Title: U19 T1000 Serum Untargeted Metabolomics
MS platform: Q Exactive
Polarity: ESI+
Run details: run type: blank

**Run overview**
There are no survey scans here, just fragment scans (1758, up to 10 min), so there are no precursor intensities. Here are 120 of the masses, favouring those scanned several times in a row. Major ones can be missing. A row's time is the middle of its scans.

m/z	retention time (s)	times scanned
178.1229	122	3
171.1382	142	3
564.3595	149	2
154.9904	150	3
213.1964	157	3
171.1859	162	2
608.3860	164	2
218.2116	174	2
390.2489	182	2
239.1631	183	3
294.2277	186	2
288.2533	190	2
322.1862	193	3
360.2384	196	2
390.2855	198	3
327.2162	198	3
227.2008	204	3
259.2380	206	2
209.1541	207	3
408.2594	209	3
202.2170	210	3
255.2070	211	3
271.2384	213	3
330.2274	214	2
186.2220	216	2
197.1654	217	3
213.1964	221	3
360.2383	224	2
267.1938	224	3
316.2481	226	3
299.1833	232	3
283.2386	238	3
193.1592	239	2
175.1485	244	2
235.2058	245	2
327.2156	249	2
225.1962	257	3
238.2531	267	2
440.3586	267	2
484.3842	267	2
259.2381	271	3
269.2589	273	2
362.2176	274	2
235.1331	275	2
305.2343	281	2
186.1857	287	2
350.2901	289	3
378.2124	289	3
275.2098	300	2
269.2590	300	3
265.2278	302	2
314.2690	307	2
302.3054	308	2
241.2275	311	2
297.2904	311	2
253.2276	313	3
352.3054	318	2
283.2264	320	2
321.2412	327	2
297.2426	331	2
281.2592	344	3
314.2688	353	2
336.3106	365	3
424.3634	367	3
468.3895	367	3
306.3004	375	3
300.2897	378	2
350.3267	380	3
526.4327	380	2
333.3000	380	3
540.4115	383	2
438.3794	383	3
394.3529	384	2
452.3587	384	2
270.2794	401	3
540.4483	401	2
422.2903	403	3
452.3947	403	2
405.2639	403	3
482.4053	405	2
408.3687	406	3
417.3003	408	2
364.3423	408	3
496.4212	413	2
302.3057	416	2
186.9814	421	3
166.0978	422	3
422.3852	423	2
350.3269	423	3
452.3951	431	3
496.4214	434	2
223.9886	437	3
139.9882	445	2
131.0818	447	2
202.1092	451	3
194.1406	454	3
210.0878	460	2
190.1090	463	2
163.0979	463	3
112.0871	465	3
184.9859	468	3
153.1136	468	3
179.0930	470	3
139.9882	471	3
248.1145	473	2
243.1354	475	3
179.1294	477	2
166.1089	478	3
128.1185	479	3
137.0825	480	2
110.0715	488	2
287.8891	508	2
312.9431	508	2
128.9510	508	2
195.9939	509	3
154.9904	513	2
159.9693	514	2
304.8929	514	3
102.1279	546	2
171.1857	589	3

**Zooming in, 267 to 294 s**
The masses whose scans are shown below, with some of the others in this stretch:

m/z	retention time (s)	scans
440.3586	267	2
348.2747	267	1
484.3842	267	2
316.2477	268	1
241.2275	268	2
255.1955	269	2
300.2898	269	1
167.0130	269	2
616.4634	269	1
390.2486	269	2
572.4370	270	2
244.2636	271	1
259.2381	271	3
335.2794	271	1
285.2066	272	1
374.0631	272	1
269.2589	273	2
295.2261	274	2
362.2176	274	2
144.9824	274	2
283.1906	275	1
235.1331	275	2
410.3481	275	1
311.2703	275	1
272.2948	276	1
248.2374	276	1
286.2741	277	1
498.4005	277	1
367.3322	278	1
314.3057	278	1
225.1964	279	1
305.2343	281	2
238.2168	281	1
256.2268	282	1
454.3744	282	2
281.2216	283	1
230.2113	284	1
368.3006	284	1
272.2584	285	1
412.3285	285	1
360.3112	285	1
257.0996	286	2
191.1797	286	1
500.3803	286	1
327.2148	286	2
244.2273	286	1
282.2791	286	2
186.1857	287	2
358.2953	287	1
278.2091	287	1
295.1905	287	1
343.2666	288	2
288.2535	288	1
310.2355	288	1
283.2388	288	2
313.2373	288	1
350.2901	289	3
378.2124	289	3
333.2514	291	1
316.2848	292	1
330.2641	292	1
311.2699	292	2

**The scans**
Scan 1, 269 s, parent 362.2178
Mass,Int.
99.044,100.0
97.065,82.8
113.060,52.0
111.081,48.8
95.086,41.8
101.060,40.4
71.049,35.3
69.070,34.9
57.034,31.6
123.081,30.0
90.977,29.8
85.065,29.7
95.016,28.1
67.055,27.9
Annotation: Ion C17H32NO7+, likely [M+NH4]+ of C17H28O7; structure open.
Peaks:
m/z 123.081 C8H11O+
m/z 113.060 C6H9O2+
m/z 111.081 C7H11O+
m/z 101.060 C5H9O2+
m/z 99.044 C5H7O2+
m/z 97.065 C6H9O+
m/z 95.086 C7H11+
m/z 85.065 C5H9O+
m/z 71.049 C4H7O+
m/z 69.070 C5H9+
m/z 67.055 C5H7+
m/z 57.034 C3H5O+

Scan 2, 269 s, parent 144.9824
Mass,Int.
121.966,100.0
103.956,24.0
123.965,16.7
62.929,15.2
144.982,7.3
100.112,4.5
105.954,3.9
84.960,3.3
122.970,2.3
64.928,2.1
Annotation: Reads as inorganic or metal-containing ion.

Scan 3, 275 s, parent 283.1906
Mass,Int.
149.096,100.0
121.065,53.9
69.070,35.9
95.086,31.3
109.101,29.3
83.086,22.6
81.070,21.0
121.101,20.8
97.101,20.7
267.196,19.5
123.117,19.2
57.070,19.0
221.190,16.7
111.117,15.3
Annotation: Ion C16H27O4+, likely [M+H]+ of C16H26O4; structure open.
Peaks:
m/z 221.190 C15H25O+ loss of CH2O3
m/z 149.096 C10H13O+
m/z 121.065 C8H9O+
m/z 111.117 C8H15+
m/z 109.101 C8H13+
m/z 97.101 C7H13+
m/z 95.086 C7H11+
m/z 83.086 C6H11+
m/z 81.070 C6H9+
m/z 69.070 C5H9+
m/z 57.070 C4H9+

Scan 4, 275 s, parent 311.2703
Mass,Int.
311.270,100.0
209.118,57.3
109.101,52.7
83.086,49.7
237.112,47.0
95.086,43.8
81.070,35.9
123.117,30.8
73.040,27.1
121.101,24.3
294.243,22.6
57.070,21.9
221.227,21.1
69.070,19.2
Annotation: Ion formula C18H35N2O2+; adduct and structure open. This scan alone may not settle the call.
Peaks:
m/z 311.270 C18H35N2O2+ (precursor)
m/z 294.243 C18H32NO2+ loss of NH3
m/z 221.227 C16H29+ loss of C2H6N2O2
m/z 109.101 C8H13+
m/z 95.086 C7H11+
m/z 83.086 C6H11+
m/z 81.070 C6H9+
m/z 73.040 C2H5N2O+
m/z 69.070 C5H9+
m/z 57.070 C4H9+

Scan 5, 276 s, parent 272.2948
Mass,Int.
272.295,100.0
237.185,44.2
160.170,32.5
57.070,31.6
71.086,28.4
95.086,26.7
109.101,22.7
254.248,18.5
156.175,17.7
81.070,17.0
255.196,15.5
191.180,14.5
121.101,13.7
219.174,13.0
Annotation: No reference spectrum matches. No formula scored well. Small ions: 160.170 C9H22NO+, 156.175 C10H22N+, 71.086 C5H11+, 57.070 C4H9+.

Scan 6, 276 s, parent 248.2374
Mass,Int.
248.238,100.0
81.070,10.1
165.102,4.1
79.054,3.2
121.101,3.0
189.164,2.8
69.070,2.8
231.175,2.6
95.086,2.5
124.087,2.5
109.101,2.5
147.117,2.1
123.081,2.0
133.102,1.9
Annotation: Ion formula C17H30N+; adduct and structure open.
Peaks:
m/z 248.238 C17H30N+ (precursor)
m/z 189.164 C14H21+ loss of C3H9N
m/z 147.117 C11H15+
m/z 133.102 C10H13+
m/z 109.101 C8H13+
m/z 95.086 C7H11+
m/z 81.070 C6H9+
m/z 79.054 C6H7+
m/z 69.070 C5H9+

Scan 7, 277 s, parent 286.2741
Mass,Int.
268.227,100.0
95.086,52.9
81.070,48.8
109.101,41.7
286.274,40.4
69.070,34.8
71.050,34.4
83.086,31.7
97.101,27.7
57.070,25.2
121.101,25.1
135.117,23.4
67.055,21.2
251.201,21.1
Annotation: Ion formula C17H36NO2+; adduct and structure open.
Peaks:
m/z 286.274 C17H36NO2+ (precursor)
m/z 135.117 C10H15+
m/z 109.101 C8H13+
m/z 97.101 C7H13+
m/z 95.086 C7H11+
m/z 83.086 C6H11+
m/z 81.070 C6H9+
m/z 71.050 C4H7O+
m/z 69.070 C5H9+
m/z 67.055 C5H7+
m/z 57.070 C4H9+

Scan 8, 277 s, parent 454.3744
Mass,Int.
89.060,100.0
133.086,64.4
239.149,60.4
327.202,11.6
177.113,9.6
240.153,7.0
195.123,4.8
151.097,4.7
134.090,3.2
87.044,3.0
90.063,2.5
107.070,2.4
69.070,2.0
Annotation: Tentatively CCCCCCCCCCCOCCOCCOCCOCCOCCOCCO or a related isomer (C23H48O7, [M+NH4]+).
Peaks:
m/z 239.149 C10H23O6+
m/z 195.123 C8H19O5+
m/z 177.113 C8H17O4+
m/z 151.097 C6H15O4+
m/z 133.086 C6H13O3+
m/z 89.060 C4H9O2+

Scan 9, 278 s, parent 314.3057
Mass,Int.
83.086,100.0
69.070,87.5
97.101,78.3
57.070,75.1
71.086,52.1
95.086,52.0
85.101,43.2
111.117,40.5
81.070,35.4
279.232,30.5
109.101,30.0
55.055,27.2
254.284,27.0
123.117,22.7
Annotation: Ion formula C19H40NO2+; adduct and structure open.
Peaks:
m/z 254.284 C17H36N+ loss of C2H4O2
m/z 111.117 C8H15+
m/z 109.101 C8H13+
m/z 97.101 C7H13+
m/z 95.086 C7H11+
m/z 85.101 C6H13+
m/z 83.086 C6H11+
m/z 81.070 C6H9+
m/z 71.086 C5H11+
m/z 69.070 C5H9+
m/z 57.070 C4H9+
m/z 55.055 C4H7+

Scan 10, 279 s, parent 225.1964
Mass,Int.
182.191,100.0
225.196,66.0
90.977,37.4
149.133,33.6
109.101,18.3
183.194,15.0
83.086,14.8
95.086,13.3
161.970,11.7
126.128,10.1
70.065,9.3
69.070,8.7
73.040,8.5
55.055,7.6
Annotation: Ion C13H25N2O+, likely [M+H]+ of C13H24N2O; structure open. This scan alone may not settle the call.
Peaks:
m/z 225.196 C13H25N2O+ (precursor)
m/z 182.191 C12H24N+ loss of HNCO
m/z 149.133 C11H17+ loss of C2H8N2O
m/z 126.128 C8H16N+ loss of C5H9NO
m/z 109.101 C8H13+
m/z 95.086 C7H11+
m/z 83.086 C6H11+
m/z 73.040 C2H5N2O+
m/z 70.065 C4H8N+
m/z 69.070 C5H9+
m/z 55.055 C4H7+

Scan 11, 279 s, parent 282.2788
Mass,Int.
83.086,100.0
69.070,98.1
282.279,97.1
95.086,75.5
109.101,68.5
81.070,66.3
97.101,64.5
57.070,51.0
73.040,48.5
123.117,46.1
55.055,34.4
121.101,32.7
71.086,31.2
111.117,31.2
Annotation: Ion formula C18H36NO+; adduct and structure open.
Peaks:
m/z 282.279 C18H36NO+ (precursor)
m/z 111.117 C8H15+
m/z 109.101 C8H13+
m/z 97.101 C7H13+
m/z 95.086 C7H11+
m/z 83.086 C6H11+
m/z 81.070 C6H9+
m/z 71.086 C5H11+
m/z 69.070 C5H9+
m/z 57.070 C4H9+
m/z 55.055 C4H7+

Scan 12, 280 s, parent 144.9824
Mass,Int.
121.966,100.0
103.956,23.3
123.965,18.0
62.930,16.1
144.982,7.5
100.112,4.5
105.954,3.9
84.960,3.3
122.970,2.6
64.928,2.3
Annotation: Reads as inorganic or metal-containing ion.

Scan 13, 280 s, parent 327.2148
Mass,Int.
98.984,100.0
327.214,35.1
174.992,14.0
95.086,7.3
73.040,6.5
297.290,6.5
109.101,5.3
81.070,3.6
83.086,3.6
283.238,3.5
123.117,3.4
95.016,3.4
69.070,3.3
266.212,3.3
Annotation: Ion formula probably C16H32NaO5+. This ion alone may not settle the call.
Peaks:
m/z 327.214 C16H32NaO5+ (precursor)
m/z 109.101 C8H13+
m/z 95.086 C7H11+

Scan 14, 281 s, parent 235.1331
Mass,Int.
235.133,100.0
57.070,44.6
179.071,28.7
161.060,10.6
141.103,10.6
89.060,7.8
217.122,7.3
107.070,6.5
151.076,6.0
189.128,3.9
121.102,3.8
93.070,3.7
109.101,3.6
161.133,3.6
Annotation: Ion formula C14H19O3+; adduct and structure open.
Peaks:
m/z 235.133 C14H19O3+ (precursor)
m/z 217.122 C14H17O2+ loss of H2O
m/z 189.128 C13H17O+ loss of CH2O2
m/z 179.071 C10H11O3+ loss of C4H8
m/z 161.133 C12H17+ loss of C2H2O3
m/z 161.060 C10H9O2+ loss of C4H10O
m/z 151.076 C9H11O2+ loss of C5H8O
m/z 109.101 C8H13+
m/z 107.070 C4H11O3+
m/z 93.070 C7H9+
m/z 57.070 C4H9+

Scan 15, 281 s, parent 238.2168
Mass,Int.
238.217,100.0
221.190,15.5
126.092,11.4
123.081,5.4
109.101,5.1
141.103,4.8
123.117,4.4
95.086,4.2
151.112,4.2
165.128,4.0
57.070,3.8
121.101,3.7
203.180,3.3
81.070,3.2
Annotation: Ion formula C15H28NO+; adduct and structure open.
Peaks:
m/z 238.217 C15H28NO+ (precursor)
m/z 221.190 C15H25O+ loss of NH3
m/z 203.180 C15H23+ loss of H2O + NH3
m/z 165.128 C11H17O+ loss of C4H11N
m/z 151.112 C10H15O+ loss of C5H13N
m/z 126.092 C7H12NO+
m/z 123.081 C8H11O+
m/z 109.101 C8H13+
m/z 95.086 C7H11+
m/z 81.070 C6H9+
m/z 57.070 C4H9+

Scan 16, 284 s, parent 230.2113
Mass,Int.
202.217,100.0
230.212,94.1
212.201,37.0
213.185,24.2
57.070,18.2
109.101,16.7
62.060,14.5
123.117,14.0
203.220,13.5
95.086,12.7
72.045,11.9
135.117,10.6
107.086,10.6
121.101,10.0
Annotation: Ion formula C13H28NO2+; adduct and structure open.
Peaks:
m/z 230.212 C13H28NO2+ (precursor)
m/z 213.185 C13H25O2+ loss of NH3
m/z 212.201 C13H26NO+ loss of H2O
m/z 202.217 C12H28NO+ loss of CO
m/z 135.117 C10H15+
m/z 109.101 C8H13+
m/z 107.086 C8H11+
m/z 95.086 C7H11+
m/z 72.045 C3H6NO+
m/z 62.060 C2H8NO+
m/z 57.070 C4H9+

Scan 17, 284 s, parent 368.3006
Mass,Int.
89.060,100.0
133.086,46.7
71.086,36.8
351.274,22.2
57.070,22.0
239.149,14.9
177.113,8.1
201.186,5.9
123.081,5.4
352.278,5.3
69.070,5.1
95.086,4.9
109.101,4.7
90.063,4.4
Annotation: Ion C18H42NO6+, likely [M+NH4]+ of C18H38O6; structure open.
Possible structures for C18H38O6 [M+NH4]+ (probability):
3,6,9,12,15-Pentaoxatricosan-1-ol, CCCCCCCCOCCOCCOCCOCCOCCO: 0.29
CCC(C)CCCCOCCOCCOCCOCCOCCO: 0.11
not listed: 0.60
Peaks:
m/z 351.274 C18H39O6+ loss of NH3
m/z 239.149 C10H23O6+
m/z 201.186 C12H25O2+
m/z 177.113 C8H17O4+
m/z 133.086 C6H13O3+
m/z 123.081 C8H11O+
m/z 109.101 C8H13+
m/z 95.086 C7H11+
m/z 89.060 C4H9O2+
m/z 71.086 C5H11+
m/z 69.070 C5H9+
m/z 57.070 C4H9+

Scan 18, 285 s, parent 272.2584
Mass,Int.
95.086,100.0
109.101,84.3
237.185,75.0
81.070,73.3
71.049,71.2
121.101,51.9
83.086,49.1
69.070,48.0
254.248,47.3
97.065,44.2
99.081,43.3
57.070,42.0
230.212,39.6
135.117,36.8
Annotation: Ion formula C16H34NO2+; adduct and structure open.
Peaks:
m/z 254.248 C16H32NO+ loss of H2O
m/z 230.212 C13H28NO2+ loss of C3H6
m/z 135.117 C10H15+
m/z 109.101 C8H13+
m/z 99.081 C6H11O+
m/z 97.065 C6H9O+
m/z 95.086 C7H11+
m/z 83.086 C6H11+
m/z 81.070 C6H9+
m/z 71.049 C4H7O+
m/z 69.070 C5H9+
m/z 57.070 C4H9+

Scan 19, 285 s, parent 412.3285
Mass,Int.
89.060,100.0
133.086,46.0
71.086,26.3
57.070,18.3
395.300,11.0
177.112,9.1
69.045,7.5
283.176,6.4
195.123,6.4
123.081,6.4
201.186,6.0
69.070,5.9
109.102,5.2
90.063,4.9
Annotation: Ion C20H46NO7+, likely [M+NH4]+ of C20H42O7; structure open. This scan alone may not settle the call.
Peaks:
m/z 395.300 C20H43O7+ loss of NH3
m/z 283.176 C12H27O7+
m/z 201.186 C12H25O2+
m/z 195.123 C8H19O5+
m/z 177.112 C8H17O4+
m/z 133.086 C6H13O3+
m/z 123.081 C8H11O+
m/z 109.102 C8H13+
m/z 89.060 C4H9O2+
m/z 71.086 C5H11+
m/z 69.070 C5H9+
m/z 57.070 C4H9+

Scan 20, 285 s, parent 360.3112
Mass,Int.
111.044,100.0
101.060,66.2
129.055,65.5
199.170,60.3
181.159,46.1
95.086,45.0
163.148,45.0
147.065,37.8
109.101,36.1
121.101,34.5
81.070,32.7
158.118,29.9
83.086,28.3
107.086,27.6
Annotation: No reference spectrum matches. Ranked ion formulas (unconfirmed): C20H42NO4+, score 0.58. Assuming C20H42NO4+: assigned product ions: 199.170 C12H23O2+, 181.159 C12H21O+, 163.148 C12H19+, 158.118 C8H16NO2+, 147.065 C6H11O4+, 129.055 C6H9O3+, 111.044 C6H7O2+, 109.101 C8H13+, 107.086 C8H11+, 101.060 C5H9O2+, 95.086 C7H11+, 83.086 C6H11+, 81.070 C6H9+.

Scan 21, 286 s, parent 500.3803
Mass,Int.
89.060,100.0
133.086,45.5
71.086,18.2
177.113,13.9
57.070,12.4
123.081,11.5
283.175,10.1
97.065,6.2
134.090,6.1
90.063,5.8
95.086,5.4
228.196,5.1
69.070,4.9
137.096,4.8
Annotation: Ion C24H54NO9+, likely [M+NH4]+ of C24H50O9; structure open. Likely class: Organooxygen compounds.
Peaks:
m/z 283.175 C12H27O7+
m/z 228.196 C13H26NO2+
m/z 177.113 C8H17O4+
m/z 137.096 C9H13O+
m/z 133.086 C6H13O3+
m/z 123.081 C8H11O+
m/z 97.065 C6H9O+
m/z 95.086 C7H11+
m/z 89.060 C4H9O2+
m/z 71.086 C5H11+
m/z 69.070 C5H9+
m/z 57.070 C4H9+

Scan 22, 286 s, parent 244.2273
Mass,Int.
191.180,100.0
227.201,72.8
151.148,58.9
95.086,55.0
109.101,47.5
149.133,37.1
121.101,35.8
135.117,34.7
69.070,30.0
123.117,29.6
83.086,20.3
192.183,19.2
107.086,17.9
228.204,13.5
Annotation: Ion formula C14H30NO2+; adduct and structure open.
Peaks:
m/z 227.201 C14H27O2+ loss of NH3
m/z 191.180 C14H23+ loss of 2 H2O + NH3
m/z 151.148 C11H19+
m/z 149.133 C11H17+
m/z 109.101 C8H13+
m/z 107.086 C8H11+
m/z 95.086 C7H11+
m/z 83.086 C6H11+
m/z 69.070 C5H9+

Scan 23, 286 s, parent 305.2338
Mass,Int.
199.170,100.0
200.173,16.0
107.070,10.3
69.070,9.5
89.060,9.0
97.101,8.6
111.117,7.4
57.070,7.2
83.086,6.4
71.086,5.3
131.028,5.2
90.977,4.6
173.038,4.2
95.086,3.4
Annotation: Ion C16H33O5+, likely [M+H]+ of C16H32O5; structure open.
Possible structures for C16H32O5 [M+H]+ (probability):
2-[2-(2-hydroxyethoxy)ethoxy]ethyl decanoate, CCCCCCCCCC(=O)OCCOCCOCCO: 0.45
not listed: 0.55
Peaks:
m/z 199.170 C12H23O2+
m/z 111.117 C8H15+
m/z 107.070 C4H11O3+
m/z 97.101 C7H13+
m/z 89.060 C4H9O2+
m/z 83.086 C6H11+
m/z 71.086 C5H11+
m/z 69.070 C5H9+
m/z 57.070 C4H9+

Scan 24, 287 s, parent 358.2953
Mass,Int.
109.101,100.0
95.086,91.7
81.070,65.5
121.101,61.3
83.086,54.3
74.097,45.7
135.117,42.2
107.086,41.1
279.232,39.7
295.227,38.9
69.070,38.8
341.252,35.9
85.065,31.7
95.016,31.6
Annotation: Ion formula C20H40NO4+; adduct and structure open.
Peaks:
m/z 295.227 C18H31O3+
m/z 279.232 C18H31O2+
m/z 135.117 C10H15+
m/z 109.101 C8H13+
m/z 107.086 C8H11+
m/z 95.086 C7H11+
m/z 85.065 C5H9O+
m/z 83.086 C6H11+
m/z 81.070 C6H9+
m/z 69.070 C5H9+

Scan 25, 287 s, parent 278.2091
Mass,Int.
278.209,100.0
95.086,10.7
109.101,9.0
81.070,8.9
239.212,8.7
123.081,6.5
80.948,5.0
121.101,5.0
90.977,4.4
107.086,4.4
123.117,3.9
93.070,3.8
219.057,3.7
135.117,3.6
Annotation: Ion formula C15H29NNaO2+; adduct and structure open. This ion alone may not settle the call.
Peaks:
m/z 278.209 C15H29NNaO2+ (precursor)
m/z 135.117 C10H15+
m/z 123.081 C8H11O+
m/z 109.101 C8H13+
m/z 107.086 C8H11+
m/z 95.086 C7H11+
m/z 93.070 C7H9+
m/z 81.070 C6H9+

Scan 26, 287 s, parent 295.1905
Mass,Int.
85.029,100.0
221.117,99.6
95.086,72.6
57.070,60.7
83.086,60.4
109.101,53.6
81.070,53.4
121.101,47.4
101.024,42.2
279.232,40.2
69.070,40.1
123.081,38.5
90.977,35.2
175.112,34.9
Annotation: Ion formula C17H27O4+; adduct and structure open.
Peaks:
m/z 221.117 C13H17O3+ loss of C4H10O
m/z 175.112 C12H15O+
m/z 123.081 C8H11O+
m/z 109.101 C8H13+
m/z 101.024 C4H5O3+
m/z 95.086 C7H11+
m/z 85.029 C4H5O2+
m/z 83.086 C6H11+
m/z 81.070 C6H9+
m/z 69.070 C5H9+
m/z 57.070 C4H9+

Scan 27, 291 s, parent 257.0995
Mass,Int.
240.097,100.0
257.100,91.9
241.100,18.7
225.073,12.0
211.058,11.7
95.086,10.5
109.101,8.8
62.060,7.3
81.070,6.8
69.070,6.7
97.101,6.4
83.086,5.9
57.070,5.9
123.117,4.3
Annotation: Ion formula probably C10H18NaO6+. The call may need more than this one scan.
Peaks:
m/z 257.100 C10H18NaO6+ (precursor)
m/z 225.073 C9H14NaO5+ loss of CH4O
m/z 211.058 C8H12NaO5+ loss of C2H6O
m/z 109.101 C8H13+
m/z 97.101 C7H13+
m/z 95.086 C7H11+
m/z 83.086 C6H11+
m/z 81.070 C6H9+
m/z 69.070 C5H9+
m/z 57.070 C4H9+

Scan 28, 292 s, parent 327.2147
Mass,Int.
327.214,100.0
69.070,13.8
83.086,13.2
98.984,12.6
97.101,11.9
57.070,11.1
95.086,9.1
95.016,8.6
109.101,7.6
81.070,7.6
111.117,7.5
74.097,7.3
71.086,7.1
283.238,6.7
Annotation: Ion formula probably C16H32NaO5+. This ion alone may not settle the call.
Peaks:
m/z 327.214 C16H32NaO5+ (precursor)
m/z 111.117 C8H15+
m/z 109.101 C8H13+
m/z 97.101 C7H13+
m/z 95.086 C7H11+
m/z 83.086 C6H11+
m/z 81.070 C6H9+
m/z 71.086 C5H11+
m/z 69.070 C5H9+
m/z 57.070 C4H9+

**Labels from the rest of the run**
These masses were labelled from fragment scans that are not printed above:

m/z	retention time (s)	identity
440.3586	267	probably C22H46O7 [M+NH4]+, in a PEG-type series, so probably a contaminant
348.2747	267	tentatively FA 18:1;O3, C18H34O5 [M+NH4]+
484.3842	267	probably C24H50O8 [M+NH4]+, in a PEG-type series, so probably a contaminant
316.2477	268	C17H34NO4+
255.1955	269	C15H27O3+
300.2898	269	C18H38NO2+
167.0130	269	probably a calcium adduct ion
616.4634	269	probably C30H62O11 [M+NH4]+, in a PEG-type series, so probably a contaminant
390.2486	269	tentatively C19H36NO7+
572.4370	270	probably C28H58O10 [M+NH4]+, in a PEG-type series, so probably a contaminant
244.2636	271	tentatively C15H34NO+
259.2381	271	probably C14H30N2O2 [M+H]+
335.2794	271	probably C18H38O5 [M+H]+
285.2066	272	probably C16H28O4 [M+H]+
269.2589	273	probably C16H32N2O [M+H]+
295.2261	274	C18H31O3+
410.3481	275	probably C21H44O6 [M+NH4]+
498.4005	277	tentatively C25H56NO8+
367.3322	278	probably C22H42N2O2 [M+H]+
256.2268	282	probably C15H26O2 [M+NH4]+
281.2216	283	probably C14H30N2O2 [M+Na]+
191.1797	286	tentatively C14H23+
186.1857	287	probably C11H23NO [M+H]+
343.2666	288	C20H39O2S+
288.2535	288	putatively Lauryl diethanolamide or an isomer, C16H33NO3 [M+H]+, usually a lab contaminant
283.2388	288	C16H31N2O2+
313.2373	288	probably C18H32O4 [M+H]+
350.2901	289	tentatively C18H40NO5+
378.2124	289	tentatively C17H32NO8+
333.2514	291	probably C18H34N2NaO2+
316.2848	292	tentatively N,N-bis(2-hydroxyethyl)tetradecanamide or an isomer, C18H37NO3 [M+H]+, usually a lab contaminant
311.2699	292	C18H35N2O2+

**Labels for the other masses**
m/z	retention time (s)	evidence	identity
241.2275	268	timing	probably [M+H-H2O]+ of the molecule that gives 259.2381 (C14H30N2O2)
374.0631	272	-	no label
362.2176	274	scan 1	probably C17H28O7 [M+NH4]+
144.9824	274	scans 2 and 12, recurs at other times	probably an inorganic or metal-containing ion (perhaps background, or a peak's tail)
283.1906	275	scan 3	probably C16H26O4 [M+H]+
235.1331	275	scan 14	C14H19O3+
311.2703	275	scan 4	probably C18H35N2O2+
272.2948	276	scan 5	no label
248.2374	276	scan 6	C17H30N+
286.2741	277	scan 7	C17H36NO2+
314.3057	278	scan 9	C19H40NO2+
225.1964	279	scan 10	probably C13H24N2O [M+H]+
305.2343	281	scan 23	probably C16H32O5 [M+H]+
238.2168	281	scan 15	C15H28NO+
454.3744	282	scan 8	tentatively CCCCCCCCCCCOCCOCCOCCOCCOCCOCCO or an isomer, C23H48O7 [M+NH4]+, usually a lab contaminant
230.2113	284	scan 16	C13H28NO2+
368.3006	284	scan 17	probably C18H38O6 [M+NH4]+
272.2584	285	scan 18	C16H34NO2+
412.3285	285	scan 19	probably C20H42O7 [M+NH4]+
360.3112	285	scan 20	no label
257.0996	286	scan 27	tentatively C10H18NaO6+
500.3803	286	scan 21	probably C24H50O9 [M+NH4]+
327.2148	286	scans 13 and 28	tentatively C16H32NaO5+
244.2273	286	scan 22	C14H30NO2+
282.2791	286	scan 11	C18H36NO+
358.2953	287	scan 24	C20H40NO4+
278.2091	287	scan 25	probably C15H29NNaO2+
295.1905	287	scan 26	C17H27O4+
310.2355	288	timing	probably [M+Na]+ of the molecule that gives 288.2535 (putatively Lauryl diethanolamide or an isomer), usually a lab contaminant
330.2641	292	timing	probably [M+NH4]+ of the molecule that gives 313.2373 (C18H32O4)

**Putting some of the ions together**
- At 271 s, 2 masses probably come from one molecule, C14H30N2O2: 259.2381 [M+H]+ and 241.2275 [M+H-H2O]+.
- At 288 s, 2 masses probably come from one molecule, putatively Lauryl diethanolamide or an isomer (C16H33NO3), usually a lab contaminant: 288.2535 [M+H]+ and 310.2355 [M+Na]+.
- At 288 s, 2 masses probably come from one molecule, C18H32O4: 313.2373 [M+H]+ and 330.2641 [M+NH4]+.